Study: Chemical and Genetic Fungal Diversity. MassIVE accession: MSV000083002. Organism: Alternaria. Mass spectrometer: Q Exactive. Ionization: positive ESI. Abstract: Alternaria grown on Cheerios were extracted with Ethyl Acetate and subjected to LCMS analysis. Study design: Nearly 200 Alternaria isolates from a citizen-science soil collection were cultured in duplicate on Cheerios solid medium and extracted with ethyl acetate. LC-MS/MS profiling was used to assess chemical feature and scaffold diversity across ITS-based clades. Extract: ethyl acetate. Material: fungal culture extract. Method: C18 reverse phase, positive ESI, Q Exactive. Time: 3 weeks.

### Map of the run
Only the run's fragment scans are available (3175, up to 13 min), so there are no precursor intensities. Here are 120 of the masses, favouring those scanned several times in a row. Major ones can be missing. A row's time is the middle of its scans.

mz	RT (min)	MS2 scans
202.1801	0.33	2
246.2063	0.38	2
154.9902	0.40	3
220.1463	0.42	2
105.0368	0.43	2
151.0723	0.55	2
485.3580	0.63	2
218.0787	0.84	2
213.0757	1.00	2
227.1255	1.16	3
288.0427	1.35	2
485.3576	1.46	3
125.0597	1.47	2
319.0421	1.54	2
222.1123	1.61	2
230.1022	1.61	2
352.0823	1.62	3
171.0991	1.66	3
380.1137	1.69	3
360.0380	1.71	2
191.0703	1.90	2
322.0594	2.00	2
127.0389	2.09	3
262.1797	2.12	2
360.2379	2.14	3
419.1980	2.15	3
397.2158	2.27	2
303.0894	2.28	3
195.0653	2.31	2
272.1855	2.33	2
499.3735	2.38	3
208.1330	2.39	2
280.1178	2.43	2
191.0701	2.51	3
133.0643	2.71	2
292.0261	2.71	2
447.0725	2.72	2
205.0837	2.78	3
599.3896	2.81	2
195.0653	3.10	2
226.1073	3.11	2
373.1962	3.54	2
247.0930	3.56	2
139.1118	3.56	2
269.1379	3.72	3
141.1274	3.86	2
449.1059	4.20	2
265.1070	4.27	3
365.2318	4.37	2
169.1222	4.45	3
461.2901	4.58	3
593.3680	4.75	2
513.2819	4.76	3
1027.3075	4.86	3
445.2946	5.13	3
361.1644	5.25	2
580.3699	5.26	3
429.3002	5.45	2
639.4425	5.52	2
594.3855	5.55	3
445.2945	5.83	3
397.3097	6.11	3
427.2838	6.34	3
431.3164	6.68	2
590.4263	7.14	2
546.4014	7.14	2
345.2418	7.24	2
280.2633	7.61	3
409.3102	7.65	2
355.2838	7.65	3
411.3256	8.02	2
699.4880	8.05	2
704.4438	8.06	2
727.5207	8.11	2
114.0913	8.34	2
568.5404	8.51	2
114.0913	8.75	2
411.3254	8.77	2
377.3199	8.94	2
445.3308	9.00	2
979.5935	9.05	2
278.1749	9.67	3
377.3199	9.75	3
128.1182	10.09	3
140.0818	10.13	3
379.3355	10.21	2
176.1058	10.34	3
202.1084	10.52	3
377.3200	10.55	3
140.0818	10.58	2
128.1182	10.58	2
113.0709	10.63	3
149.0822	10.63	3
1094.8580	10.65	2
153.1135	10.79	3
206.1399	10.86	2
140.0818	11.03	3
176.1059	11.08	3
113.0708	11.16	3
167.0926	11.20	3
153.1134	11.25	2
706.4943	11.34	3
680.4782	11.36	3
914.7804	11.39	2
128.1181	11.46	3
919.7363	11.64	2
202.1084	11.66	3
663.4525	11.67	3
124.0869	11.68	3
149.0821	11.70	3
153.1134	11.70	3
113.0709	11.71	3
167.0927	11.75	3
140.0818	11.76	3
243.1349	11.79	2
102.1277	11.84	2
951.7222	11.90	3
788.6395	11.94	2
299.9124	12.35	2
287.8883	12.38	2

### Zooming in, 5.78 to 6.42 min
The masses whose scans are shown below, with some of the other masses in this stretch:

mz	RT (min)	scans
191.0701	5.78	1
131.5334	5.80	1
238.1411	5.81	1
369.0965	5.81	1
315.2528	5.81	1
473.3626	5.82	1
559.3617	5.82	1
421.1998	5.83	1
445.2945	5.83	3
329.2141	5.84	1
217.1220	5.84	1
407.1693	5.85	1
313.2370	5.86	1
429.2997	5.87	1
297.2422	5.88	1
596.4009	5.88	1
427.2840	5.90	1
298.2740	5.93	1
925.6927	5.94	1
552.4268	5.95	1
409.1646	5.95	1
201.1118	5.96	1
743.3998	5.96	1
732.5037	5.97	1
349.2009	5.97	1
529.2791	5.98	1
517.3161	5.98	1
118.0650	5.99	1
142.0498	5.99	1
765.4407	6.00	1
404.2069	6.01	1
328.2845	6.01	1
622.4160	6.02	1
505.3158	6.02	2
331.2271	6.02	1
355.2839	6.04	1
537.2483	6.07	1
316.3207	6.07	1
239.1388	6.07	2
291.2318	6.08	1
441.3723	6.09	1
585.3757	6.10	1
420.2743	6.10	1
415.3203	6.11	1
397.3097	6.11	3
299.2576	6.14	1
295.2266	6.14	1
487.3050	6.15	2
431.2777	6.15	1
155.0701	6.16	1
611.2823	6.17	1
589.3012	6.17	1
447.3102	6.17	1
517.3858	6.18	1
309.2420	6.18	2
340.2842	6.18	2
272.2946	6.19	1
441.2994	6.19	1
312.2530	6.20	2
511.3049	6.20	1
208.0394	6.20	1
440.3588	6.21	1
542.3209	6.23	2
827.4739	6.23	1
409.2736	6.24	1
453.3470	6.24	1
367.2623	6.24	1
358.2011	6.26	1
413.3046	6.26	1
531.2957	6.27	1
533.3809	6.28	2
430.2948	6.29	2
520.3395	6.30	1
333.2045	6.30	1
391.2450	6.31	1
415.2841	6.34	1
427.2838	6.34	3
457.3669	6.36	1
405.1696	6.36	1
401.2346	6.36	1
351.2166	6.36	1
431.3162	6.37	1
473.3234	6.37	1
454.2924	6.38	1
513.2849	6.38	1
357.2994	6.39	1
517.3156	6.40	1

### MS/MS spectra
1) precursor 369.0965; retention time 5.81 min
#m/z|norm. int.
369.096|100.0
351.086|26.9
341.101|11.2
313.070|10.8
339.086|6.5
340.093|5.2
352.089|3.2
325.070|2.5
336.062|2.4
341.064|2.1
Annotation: C20H17O7+; most likely C20H16O7 as [M+H]+. No structure assigned. (p = 0.89). Class: Anthracenes.
Peak formulas, by exact mass:
- 369.096 C20H17O7+ (precursor)
- 351.086 C20H15O6+
- 341.101 C19H17O6+
- 340.093 C19H16O6+•
- 339.086 C19H15O6+
- 325.070 C18H13O6+
- 313.070 C17H13O6+
Candidates for C20H16O7 [M+H]+, with the chance of each:
- 0.07 COc1cc(O)c2c(c1)C(=O)c1cc(OC)c3c(c1C2=O)OC1OCCC31
- 0.04 6,8-O-Dimethylversicolorin B, COc1cc(OC)c2c(c1)C(=O)c1cc3c(c(O)c1C2=O)C1CCOC1O3
- 0.03 Aversin, COc1cc(O)c2c(c1)C(=O)c1cc3c(c(OC)c1C2=O)C1CCOC1O3
- 0.86 not listed

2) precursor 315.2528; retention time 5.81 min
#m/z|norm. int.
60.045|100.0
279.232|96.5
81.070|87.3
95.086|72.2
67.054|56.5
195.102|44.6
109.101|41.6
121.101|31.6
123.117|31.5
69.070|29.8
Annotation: Composition C18H35O4+; not identified further. (p = 1.00).
Peak formulas, by exact mass:
- 279.232 C18H31O2+
- 123.117 C9H15+
- 121.101 C9H13+
- 109.101 C8H13+
- 95.086 C7H11+
- 81.070 C6H9+
- 69.070 C5H9+
- 67.054 C5H7+

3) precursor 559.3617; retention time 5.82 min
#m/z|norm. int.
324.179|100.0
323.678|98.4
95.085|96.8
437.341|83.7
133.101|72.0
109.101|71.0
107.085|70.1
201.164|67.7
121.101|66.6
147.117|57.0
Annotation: Tentative composition C33H51O7+. (p = 0.57).
Peak formulas, by exact mass:
- 437.341 C30H45O2+
- 201.164 C15H21+
- 147.117 C11H15+
- 133.101 C10H13+
- 121.101 C9H13+
- 109.101 C8H13+
- 107.085 C8H11+
- 95.085 C7H11+

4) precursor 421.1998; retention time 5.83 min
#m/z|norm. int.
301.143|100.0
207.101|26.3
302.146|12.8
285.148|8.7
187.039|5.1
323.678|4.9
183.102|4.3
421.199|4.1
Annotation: Tentative composition C26H29O5+. (p = 0.68).
Peak formulas, by exact mass:
- 421.199 C26H29O5+ (precursor)
- 301.143 C18H21O4+
- 285.148 C18H21O3+
- 207.101 C12H15O3+
- 187.039 C11H7O3+
- 183.102 C10H15O3+

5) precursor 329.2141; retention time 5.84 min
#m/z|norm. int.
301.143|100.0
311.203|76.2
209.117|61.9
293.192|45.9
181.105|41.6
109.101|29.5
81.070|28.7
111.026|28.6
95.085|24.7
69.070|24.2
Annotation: Tentative composition C18H33O3S+. This scan alone may not settle the call. (p = 0.72).
Peak formulas, by exact mass:
- 311.203 C18H31O2S+
- 209.117 C12H17O3+
- 181.105 C11H17S+
- 111.026 C6H7S+
- 109.101 C8H13+
- 95.085 C7H11+
- 81.070 C6H9+
- 69.070 C5H9+

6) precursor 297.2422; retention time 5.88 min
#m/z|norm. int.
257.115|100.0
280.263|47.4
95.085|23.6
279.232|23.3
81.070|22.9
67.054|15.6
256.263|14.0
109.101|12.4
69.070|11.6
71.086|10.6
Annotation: Composition C18H33O3+; not identified further. Much of the strong signal is not assigned to this ion.

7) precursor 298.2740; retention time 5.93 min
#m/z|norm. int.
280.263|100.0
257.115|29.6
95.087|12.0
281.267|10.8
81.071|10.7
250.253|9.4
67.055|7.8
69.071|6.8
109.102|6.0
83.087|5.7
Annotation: C18H36NO2+; most likely C18H35NO2 as [M+H]+. No structure assigned. (p = 0.73).
Peak formulas, by exact mass:
- 280.263 C18H34NO+
- 250.253 C17H32N+

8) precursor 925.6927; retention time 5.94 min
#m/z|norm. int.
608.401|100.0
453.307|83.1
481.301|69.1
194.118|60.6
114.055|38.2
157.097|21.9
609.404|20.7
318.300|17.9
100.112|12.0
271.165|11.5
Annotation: Low-mass fragments fit 157.097 C7H13N2O2+, 114.055 C5H8NO2+, 100.112 C6H14N+. Formula: undetermined. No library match.

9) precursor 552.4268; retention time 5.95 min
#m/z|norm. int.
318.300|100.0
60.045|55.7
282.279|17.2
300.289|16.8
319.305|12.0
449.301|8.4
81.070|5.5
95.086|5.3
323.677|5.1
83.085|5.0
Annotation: C32H58NO6+; most likely C32H57NO6 as [M+H]+. No structure assigned. (p = 0.85).
Peak formulas, by exact mass:
- 318.300 C18H40NO3+
- 300.289 C18H38NO2+
- 282.279 C18H36NO+
- 95.086 C7H11+
- 83.085 C6H11+
- 81.070 C6H9+
- 60.045 C2H6NO+

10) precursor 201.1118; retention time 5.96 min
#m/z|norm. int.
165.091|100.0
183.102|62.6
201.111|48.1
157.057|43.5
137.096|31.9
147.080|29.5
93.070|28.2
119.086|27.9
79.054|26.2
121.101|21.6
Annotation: C10H17O4+; most likely C10H16O4 as [M+H]+. No structure assigned. (p = 0.89).
Peak formulas, by exact mass:
- 201.111 C10H17O4+ (precursor)
- 165.091 C10H13O2+
- 147.080 C10H11O+
- 137.096 C9H13O+
- 121.101 C9H13+
- 119.086 C9H11+
- 93.070 C7H9+
- 79.054 C6H7+

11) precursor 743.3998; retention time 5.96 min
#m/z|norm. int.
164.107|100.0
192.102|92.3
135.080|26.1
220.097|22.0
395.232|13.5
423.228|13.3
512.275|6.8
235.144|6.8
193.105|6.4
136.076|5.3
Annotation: Tentative composition C42H55N4O8+. (p = 0.78).
Peak formulas, by exact mass:
- 512.275 C28H38N3O6+
- 423.228 C25H31N2O4+
- 395.232 C24H31N2O3+
- 235.144 C13H19N2O2+
- 220.097 C12H14NO3+
- 192.102 C11H14NO2+
- 164.107 C10H14NO+
- 136.076 C8H10NO+
- 135.080 C9H11O+

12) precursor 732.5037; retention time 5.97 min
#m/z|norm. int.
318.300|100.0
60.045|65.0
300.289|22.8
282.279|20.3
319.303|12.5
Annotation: Ranked ion formulas (unconfirmed): C42H70NO9+ 0.84. If right, neutral C42H69NO9, [M+H]+. Under C42H70NO9+: fragment formulas: 318.300 C18H40NO3+, 300.289 C18H38NO2+, 282.279 C18H36NO+, 60.045 C2H6NO+. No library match.

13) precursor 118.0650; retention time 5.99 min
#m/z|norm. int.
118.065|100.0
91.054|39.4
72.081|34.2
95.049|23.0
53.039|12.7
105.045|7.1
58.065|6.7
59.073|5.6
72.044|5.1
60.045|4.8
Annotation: Tentative composition C8H8N+.

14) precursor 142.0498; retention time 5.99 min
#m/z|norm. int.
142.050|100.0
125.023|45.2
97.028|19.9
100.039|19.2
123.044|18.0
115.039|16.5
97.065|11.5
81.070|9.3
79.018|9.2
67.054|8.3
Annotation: Composition C6H8NO3+; not identified further. This scan alone may not settle the call. (p = 0.97).
Peak formulas, by exact mass:
- 142.050 C6H8NO3+ (precursor)
- 125.023 C6H5O3+
- 115.039 C5H7O3+
- 100.039 C4H6NO2+
- 97.028 C5H5O2+
- 79.018 C5H3O+
- 67.054 C5H7+

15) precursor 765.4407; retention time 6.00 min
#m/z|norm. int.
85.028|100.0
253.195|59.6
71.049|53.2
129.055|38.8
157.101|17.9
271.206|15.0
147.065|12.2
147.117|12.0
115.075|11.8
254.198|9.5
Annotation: Tentatively CC(=O)OCC1OC(OC2CCC3(C)C(=CCC4C3CCC3(C)C4CC4OC5(CCC(C)CO5)C(C)C43)C2)C(OC2OC(C)C(O)C(O)C2O)C(O)C1O or a related isomer (C41H64O13, [M+H]+). (p = 0.67). Class: Steroids and steroid derivatives.
Peak formulas, by exact mass:
- 271.206 C19H27O+
- 253.195 C19H25+
- 157.101 C12H13+
- 147.117 C11H15+
- 147.065 C6H11O4+
- 129.055 C6H9O3+
- 115.075 C6H11O2+
- 85.028 C4H5O2+
- 71.049 C4H7O+

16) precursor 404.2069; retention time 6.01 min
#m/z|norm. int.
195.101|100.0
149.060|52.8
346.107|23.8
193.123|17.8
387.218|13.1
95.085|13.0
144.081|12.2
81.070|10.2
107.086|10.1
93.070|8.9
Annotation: Tentative composition C22H30NO6+. This scan alone may not settle the call. (p = 0.84).
Peak formulas, by exact mass:
- 195.101 C11H15O3+
- 193.123 C12H17O2+
- 149.060 C9H9O2+
- 144.081 C10H10N+
- 107.086 C8H11+
- 95.085 C7H11+
- 93.070 C7H9+
- 81.070 C6H9+

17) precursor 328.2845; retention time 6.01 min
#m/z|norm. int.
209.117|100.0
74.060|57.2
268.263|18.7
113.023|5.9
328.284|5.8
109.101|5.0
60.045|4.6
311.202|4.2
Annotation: Tentative composition C19H38NO3+. This scan alone may not settle the call. Much of the strong signal is not assigned to this ion.

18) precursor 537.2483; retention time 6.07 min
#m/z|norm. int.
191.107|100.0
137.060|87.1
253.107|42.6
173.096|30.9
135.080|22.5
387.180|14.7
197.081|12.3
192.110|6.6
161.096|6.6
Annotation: C31H37O8+; most likely C31H36O8 as [M+H]+. No structure assigned. (p = 0.77).
Peak formulas, by exact mass:
- 387.180 C22H27O6+
- 253.107 C13H17O5+
- 197.081 C10H13O4+
- 191.107 C12H15O2+
- 173.096 C12H13O+
- 161.096 C11H13O+
- 137.060 C8H9O2+
- 135.080 C9H11O+

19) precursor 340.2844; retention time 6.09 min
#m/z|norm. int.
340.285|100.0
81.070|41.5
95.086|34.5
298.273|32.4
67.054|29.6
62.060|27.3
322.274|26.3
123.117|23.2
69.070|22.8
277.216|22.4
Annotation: Tentatively the lipid NAE 18:2;O (C20H37NO3, [M+H]+). (p = 0.55).
Peak formulas, by exact mass:
- 340.285 C20H38NO3+ (precursor)
- 322.274 C20H36NO2+
- 298.273 C18H36NO2+
- 277.216 C18H29O2+
- 123.117 C9H15+
- 95.086 C7H11+
- 81.070 C6H9+
- 69.070 C5H9+
- 67.054 C5H7+
- 62.060 C2H8NO+

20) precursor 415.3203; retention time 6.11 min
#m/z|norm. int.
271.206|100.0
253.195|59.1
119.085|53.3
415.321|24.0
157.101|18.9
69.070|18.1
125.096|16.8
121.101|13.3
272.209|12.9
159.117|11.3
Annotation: Formula C27H42O3, ion [M+H]+. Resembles diosgenin (C12CC=C3CC(O)CCC3(C)C1CCC1(C)C2CC2OC3(CCC(C)CO3)C(C)C21) but not peak for peak; possibly an isomer.
Peak formulas, by exact mass:
- 415.321 C27H43O3+ (precursor)
- 271.206 C19H27O+
- 253.195 C19H25+
- 159.117 C12H15+
- 157.101 C12H13+
- 121.101 C9H13+
- 119.085 C9H11+

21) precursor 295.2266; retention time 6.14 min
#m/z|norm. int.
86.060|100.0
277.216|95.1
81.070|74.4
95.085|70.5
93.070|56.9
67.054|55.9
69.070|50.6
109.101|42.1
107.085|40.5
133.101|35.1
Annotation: Composition C18H31O3+; not identified further. (p = 1.00).
Peak formulas, by exact mass:
- 277.216 C18H29O2+
- 133.101 C10H13+
- 109.101 C8H13+
- 107.085 C8H11+
- 95.085 C7H11+
- 93.070 C7H9+
- 81.070 C6H9+
- 69.070 C5H9+
- 67.054 C5H7+

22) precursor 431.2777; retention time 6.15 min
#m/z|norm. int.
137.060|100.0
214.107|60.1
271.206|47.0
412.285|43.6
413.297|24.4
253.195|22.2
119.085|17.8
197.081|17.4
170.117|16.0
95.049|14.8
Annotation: Low-mass fragments fit 170.117 C9H16NO2+, 137.060 C8H9O2+, 119.085 C9H11+, 95.049 C6H7O+. Formula: undetermined. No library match.

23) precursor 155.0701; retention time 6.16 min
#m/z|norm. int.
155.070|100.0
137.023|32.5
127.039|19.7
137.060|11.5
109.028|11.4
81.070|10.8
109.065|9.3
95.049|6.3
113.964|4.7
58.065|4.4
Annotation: C8H11O3+; most likely C8H10O3 as [M+H]+. No structure assigned. (p = 0.74).
Peak formulas, by exact mass:
- 155.070 C8H11O3+ (precursor)
- 137.060 C8H9O2+
- 127.039 C6H7O3+
- 109.065 C7H9O+
- 109.028 C6H5O2+
- 95.049 C6H7O+
- 81.070 C6H9+

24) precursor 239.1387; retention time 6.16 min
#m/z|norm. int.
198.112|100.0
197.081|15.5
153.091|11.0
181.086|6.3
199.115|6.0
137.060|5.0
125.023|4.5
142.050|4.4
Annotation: Tentative composition C12H19N2O3+. (p = 0.87).
Peak formulas, by exact mass:
- 198.112 C10H16NO3+
- 181.086 C10H13O3+
- 153.091 C9H13O2+
- 142.050 C6H8NO3+
- 137.060 C8H9O2+
- 125.023 C6H5O3+

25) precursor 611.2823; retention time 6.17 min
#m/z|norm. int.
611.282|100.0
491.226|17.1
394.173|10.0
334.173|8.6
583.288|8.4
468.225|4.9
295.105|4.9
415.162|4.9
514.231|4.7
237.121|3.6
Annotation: Tentative composition C33H40N4NaO6+. (p = 0.58).
Peak formulas, by exact mass:
- 611.282 C33H40N4NaO6+ (precursor)
- 583.288 C32H40N4NaO5+
- 514.231 C28H33N3NaO5+
- 491.226 C25H32N4NaO5+
- 468.225 C27H31N3NaO3+
- 394.173 C20H25N3NaO4+
- 334.173 C15H25N3NaO4+
- 295.105 C15H16N2NaO3+
- 237.121 C10H18N2NaO3+
Candidates for C33H40N4O6 [M+Na]+, with the chance of each:
- 0.13 CC(C)C1NC(=O)C2CCCN2C(=O)C(Cc2ccccc2)NC(=O)C(Cc2ccccc2)OC(=O)C2CCCN2C1=O (in silico)
- 0.87 not listed

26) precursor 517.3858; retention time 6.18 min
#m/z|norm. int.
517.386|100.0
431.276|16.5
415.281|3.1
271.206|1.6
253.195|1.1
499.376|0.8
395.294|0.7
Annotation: Tentative composition C30H54NaO5+. (p = 0.54).
Peak formulas, by exact mass:
- 517.386 C30H54NaO5+ (precursor)
- 499.376 C30H52NaO4+
- 431.276 C24H40NaO5+
- 415.281 C24H40NaO4+
- 271.206 C19H27O+
- 253.195 C19H25+

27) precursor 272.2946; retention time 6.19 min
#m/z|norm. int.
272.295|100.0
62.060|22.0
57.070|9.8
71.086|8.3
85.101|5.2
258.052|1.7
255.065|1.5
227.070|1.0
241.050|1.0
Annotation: C17H38NO+; most likely C17H37NO as [M+H]+. No structure assigned. (p = 0.97).
Peak formulas, by exact mass:
- 272.295 C17H38NO+ (precursor)
- 85.101 C6H13+
- 71.086 C5H11+
- 62.060 C2H8NO+
- 57.070 C4H9+
Candidates for C17H37NO [M+H]+, with the chance of each:
- 0.12 CCCCCCCCCCCCCC(C)NCCO (in silico)
- 0.10 2-pentadecoxyethanamine, CCCCCCCCCCCCCCCOCCN
- 0.78 not listed

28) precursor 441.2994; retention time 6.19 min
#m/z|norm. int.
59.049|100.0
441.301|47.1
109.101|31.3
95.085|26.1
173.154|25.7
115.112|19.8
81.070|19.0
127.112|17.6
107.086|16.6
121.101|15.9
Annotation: Composition C28H41O4+; not identified further. (p = 0.93).
Peak formulas, by exact mass:
- 441.301 C28H41O4+ (precursor)
- 173.154 C10H21O2+
- 127.112 C8H15O+
- 121.101 C9H13+
- 115.112 C7H15O+
- 109.101 C8H13+
- 107.086 C8H11+
- 95.085 C7H11+
- 81.070 C6H9+
- 59.049 C3H7O+

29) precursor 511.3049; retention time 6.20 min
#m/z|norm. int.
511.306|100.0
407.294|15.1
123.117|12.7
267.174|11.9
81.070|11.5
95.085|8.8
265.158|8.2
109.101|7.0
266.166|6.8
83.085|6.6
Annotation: Ranked ion formulas (unconfirmed): C31H43O6+ 0.89. Under C31H43O6+: peaks explained: 407.294 C28H39O2+, 267.174 C19H23O+, 265.158 C19H21O+, 123.117 C9H15+, 109.101 C8H13+, 95.085 C7H11+, 83.085 C6H11+, 81.070 C6H9+. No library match.

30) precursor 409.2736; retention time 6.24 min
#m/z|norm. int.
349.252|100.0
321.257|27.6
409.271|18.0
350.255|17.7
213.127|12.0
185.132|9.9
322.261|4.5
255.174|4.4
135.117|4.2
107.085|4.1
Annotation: Composition C27H37O3+; not identified further. (p = 0.96).
Peak formulas, by exact mass:
- 409.271 C27H37O3+ (precursor)
- 349.252 C25H33O+
- 321.257 C24H33+
- 255.174 C18H23O+
- 213.127 C15H17O+
- 185.132 C14H17+
- 135.117 C10H15+
- 107.085 C8H11+

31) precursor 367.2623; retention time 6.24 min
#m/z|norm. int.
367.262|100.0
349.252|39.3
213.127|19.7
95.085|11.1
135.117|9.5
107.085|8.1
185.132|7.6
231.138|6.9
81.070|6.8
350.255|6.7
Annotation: Composition C25H35O2+; not identified further. (p = 1.00). Class: Prenol lipids.
Peak formulas, by exact mass:
- 367.262 C25H35O2+ (precursor)
- 349.252 C25H33O+
- 231.138 C15H19O2+
- 213.127 C15H17O+
- 185.132 C14H17+
- 135.117 C10H15+
- 107.085 C8H11+
- 95.085 C7H11+
- 81.070 C6H9+

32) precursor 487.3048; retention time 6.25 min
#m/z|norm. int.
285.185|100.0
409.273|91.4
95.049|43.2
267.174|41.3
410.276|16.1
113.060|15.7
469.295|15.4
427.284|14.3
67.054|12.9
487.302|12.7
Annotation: Composition C29H43O6+; not identified further. (p = 1.00).
Peak formulas, by exact mass:
- 487.302 C29H43O6+ (precursor)
- 469.295 C29H41O5+
- 427.284 C27H39O4+
- 409.273 C27H37O3+
- 285.185 C19H25O2+
- 267.174 C19H23O+
- 113.060 C6H9O2+
- 95.049 C6H7O+
- 67.054 C5H7+

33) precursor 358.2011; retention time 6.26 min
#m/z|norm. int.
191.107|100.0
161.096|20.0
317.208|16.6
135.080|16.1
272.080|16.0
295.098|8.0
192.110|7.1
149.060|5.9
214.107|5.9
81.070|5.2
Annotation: [M+NH4]+ of C21H24O4: Bisphenol A diglycidyl ether, CC(C)(c1ccc(OCC2CO2)cc1)c1ccc(OCC2CO2)cc1, or an isomer much like it. (p = 0.93). Class: Benzene and substituted derivatives.
Peak formulas, by exact mass:
- 214.107 C10H16NO4+
- 191.107 C12H15O2+
- 161.096 C11H13O+
- 149.060 C9H9O2+
- 135.080 C9H11O+
- 81.070 C6H9+
Candidates for C21H24O4 [M+NH4]+, with the chance of each:
- 0.49 Bisphenol A diglycidyl ether, CC(C)(c1ccc(OCC2CO2)cc1)c1ccc(OCC2CO2)cc1
- 0.07 CC(C)(c1ccc(O)c(CC2CO2)c1)c1ccc(O)c(CC2CO2)c1
- 0.03 CC(C)(c1ccc(OCC2CO2)cc1)c1ccc(OC2COC2)cc1
- 0.41 not listed

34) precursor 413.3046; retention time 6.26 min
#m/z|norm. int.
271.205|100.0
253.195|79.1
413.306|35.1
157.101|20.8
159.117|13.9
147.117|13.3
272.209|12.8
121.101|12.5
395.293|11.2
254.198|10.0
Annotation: Composition C27H41O3+; not identified further. (p = 0.99). Class: Steroids and steroid derivatives.
Peak formulas, by exact mass:
- 413.306 C27H41O3+ (precursor)
- 395.293 C27H39O2+
- 271.205 C19H27O+
- 253.195 C19H25+
- 159.117 C12H15+
- 157.101 C12H13+
- 147.117 C11H15+
- 121.101 C9H13+

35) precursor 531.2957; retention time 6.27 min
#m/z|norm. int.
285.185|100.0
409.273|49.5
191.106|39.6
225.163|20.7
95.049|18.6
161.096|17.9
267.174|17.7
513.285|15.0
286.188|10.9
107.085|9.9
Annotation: Composition C30H43O8+; not identified further. (p = 0.98).
Peak formulas, by exact mass:
- 513.285 C30H41O7+
- 409.273 C27H37O3+
- 285.185 C19H25O2+
- 267.174 C19H23O+
- 225.163 C17H21+
- 191.106 C12H15O2+
- 161.096 C11H13O+
- 107.085 C8H11+
- 95.049 C6H7O+

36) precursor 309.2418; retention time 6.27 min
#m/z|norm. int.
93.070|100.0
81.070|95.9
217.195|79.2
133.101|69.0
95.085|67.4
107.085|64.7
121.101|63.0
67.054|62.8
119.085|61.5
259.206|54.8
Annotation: Composition C19H33O3+; not identified further. (p = 1.00).
Peak formulas, by exact mass:
- 259.206 C18H27O+
- 217.195 C16H25+
- 133.101 C10H13+
- 121.101 C9H13+
- 119.085 C9H11+
- 107.085 C8H11+
- 95.085 C7H11+
- 93.070 C7H9+
- 81.070 C6H9+
- 67.054 C5H7+

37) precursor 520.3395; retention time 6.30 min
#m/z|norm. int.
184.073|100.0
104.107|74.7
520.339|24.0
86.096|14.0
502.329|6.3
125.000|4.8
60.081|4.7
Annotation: [M+H]+ of LPC 18:2, C26H50NO7P (rule-based lipid annotation).
Peak formulas, by exact mass:
- 520.339 C26H51NO7P+ (precursor)
- 502.329 C26H49NO6P+
- 184.073 C5H15NO4P+
- 125.000 C2H6O4P+
- 104.107 C5H14NO+
- 86.096 C5H12N+
- 60.081 C3H10N+

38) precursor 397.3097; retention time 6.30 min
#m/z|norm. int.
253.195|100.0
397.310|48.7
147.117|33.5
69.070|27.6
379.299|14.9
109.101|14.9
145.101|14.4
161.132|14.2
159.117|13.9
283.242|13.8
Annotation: Comes out with scan 20, and the two masses fit one molecule, C27H42O3, as [M+H]+ there and [M+H-H2O]+ here. The ion is then C27H41O2+.
Peak formulas, by exact mass:
- 397.310 C27H41O2+ (precursor)
- 379.299 C27H39O+
- 283.242 C21H31+
- 253.195 C19H25+
- 161.132 C12H17+
- 159.117 C12H15+
- 147.117 C11H15+
- 145.101 C11H13+
- 109.101 C8H13+
- 69.070 C5H9+

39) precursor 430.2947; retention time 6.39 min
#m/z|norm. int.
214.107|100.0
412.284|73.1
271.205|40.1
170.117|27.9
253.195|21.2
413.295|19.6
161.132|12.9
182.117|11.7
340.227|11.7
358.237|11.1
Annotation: [M+H]+ of C26H39NO4; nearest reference Cn1c(O)c(C(=O)C2C3C(C)CC(C)CC3C=CC2C2(C)OC2C)c(O)c1C(C)CC, or a close isomer.
Peak formulas, by exact mass:
- 412.284 C26H38NO3+
- 358.237 C22H32NO3+
- 340.227 C22H30NO2+
- 214.107 C10H16NO4+
- 182.117 C10H16NO2+
- 170.117 C9H16NO2+
- 161.132 C12H17+

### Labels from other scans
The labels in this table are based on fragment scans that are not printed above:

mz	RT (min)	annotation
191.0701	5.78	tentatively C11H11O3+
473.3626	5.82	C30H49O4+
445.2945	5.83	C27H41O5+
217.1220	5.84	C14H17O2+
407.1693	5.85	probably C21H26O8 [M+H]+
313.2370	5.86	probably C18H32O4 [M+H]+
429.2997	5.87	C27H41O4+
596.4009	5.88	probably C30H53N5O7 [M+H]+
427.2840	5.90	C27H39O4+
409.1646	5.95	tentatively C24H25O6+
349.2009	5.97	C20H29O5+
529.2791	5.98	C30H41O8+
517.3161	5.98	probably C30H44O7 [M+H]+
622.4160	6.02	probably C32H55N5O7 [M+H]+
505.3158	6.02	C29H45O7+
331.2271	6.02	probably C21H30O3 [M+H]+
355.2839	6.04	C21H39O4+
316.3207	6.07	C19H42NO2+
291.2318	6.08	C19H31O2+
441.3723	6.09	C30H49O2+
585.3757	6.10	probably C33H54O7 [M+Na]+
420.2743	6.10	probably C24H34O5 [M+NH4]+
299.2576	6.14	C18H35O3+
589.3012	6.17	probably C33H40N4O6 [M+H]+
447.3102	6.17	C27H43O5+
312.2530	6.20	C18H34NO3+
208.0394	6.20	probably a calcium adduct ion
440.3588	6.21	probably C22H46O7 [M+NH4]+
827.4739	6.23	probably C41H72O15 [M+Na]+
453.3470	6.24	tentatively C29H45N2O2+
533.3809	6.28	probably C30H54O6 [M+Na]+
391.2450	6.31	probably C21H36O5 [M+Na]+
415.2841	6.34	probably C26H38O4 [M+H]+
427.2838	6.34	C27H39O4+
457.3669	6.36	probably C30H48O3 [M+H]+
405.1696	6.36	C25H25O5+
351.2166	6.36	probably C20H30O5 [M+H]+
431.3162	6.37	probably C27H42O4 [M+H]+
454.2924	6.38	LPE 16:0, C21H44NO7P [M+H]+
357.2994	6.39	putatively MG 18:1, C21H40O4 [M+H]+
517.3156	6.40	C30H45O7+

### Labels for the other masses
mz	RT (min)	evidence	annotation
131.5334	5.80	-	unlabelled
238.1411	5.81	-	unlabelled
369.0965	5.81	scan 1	probably C20H16O7 [M+H]+
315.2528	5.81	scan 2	C18H35O4+
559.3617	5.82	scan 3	tentatively C33H51O7+
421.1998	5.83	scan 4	tentatively C26H29O5+
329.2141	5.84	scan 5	tentatively C18H33O3S+
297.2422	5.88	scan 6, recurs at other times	probably C18H33O3+ (the spectrum may be mixed) (perhaps background, or a peak's tail)
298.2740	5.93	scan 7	probably C18H35NO2 [M+H]+
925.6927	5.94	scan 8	unlabelled
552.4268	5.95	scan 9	probably C32H57NO6 [M+H]+
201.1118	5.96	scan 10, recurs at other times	probably C10H16O4 [M+H]+ (perhaps background, or a peak's tail)
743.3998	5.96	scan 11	tentatively C42H55N4O8+
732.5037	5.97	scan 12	unlabelled
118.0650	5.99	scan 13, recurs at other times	tentatively C8H8N+ (perhaps background, or a peak's tail)
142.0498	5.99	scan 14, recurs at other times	probably C6H8NO3+ (perhaps background, or a peak's tail)
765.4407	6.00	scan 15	tentatively CC(=O)OCC1OC(OC2CCC3(C)C(=CCC4C3CCC3(C)C4CC4OC5(CCC(C)CO5)C(C)C43)C2)C(OC2OC(C)C(O)C(O)C2O)C(O)C1O or an isomer, C41H64O13 [M+H]+
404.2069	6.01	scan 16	tentatively C22H30NO6+
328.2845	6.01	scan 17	tentatively C19H38NO3+ (the spectrum may be mixed)
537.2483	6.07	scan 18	probably C31H36O8 [M+H]+
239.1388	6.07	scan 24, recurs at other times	tentatively C12H19N2O3+ (perhaps background, or a peak's tail)
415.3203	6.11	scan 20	tentatively diosgenin or an isomer, C27H42O3 [M+H]+
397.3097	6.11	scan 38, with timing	probably [M+H-H2O]+ of the molecule that gives 415.3203 (tentatively diosgenin or an isomer)
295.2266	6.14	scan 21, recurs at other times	C18H31O3+ (perhaps background, or a peak's tail)
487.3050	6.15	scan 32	C29H43O6+
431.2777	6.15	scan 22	unlabelled
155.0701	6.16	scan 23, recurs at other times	probably C8H10O3 [M+H]+ (perhaps background, or a peak's tail)
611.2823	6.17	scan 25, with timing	probably [M+Na]+ of the molecule that gives 589.3012 (C33H40N4O6)
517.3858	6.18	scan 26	tentatively C30H54NaO5+
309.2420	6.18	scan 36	C19H33O3+
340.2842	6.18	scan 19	tentatively NAE 18:2;O, C20H37NO3 [M+H]+
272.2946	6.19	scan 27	probably C17H37NO [M+H]+
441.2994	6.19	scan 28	C28H41O4+
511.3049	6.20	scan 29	unlabelled
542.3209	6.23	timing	probably [M+Na]+ of the molecule that gives 520.3395 (LPC 18:2)
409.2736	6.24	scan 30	C27H37O3+
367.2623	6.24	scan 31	C25H35O2+
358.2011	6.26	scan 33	Bisphenol A diglycidyl ether or an isomer, C21H24O4 [M+NH4]+, usually a lab contaminant
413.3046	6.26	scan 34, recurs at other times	C27H41O3+ (perhaps background, or a peak's tail)
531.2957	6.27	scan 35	C30H43O8+
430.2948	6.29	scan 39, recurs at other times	tentatively CCC(C)c1c(O)c(C(=O)C2C3C(C)CC(C)CC3C=CC2C2(C)OC2C)c(O)n1C or an isomer, C26H39NO4 [M+H]+ (perhaps background, or a peak's tail)
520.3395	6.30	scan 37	LPC 18:2, C26H50NO7P [M+H]+
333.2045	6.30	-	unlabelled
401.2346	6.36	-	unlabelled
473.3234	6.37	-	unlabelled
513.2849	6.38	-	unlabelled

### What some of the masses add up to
- At 6.11 min, 2 masses probably come from one molecule, tentatively diosgenin or an isomer (C27H42O3): 415.3203 [M+H]+ and 397.3097 [M+H-H2O]+.
- At 6.17 min, 2 masses probably come from one molecule, C33H40N4O6: 589.3012 [M+H]+ and 611.2823 [M+Na]+.
- At 6.30 min, 2 masses probably come from one molecule, LPC 18:2 (C26H50NO7P): 520.3395 [M+H]+ and 542.3209 [M+Na]+.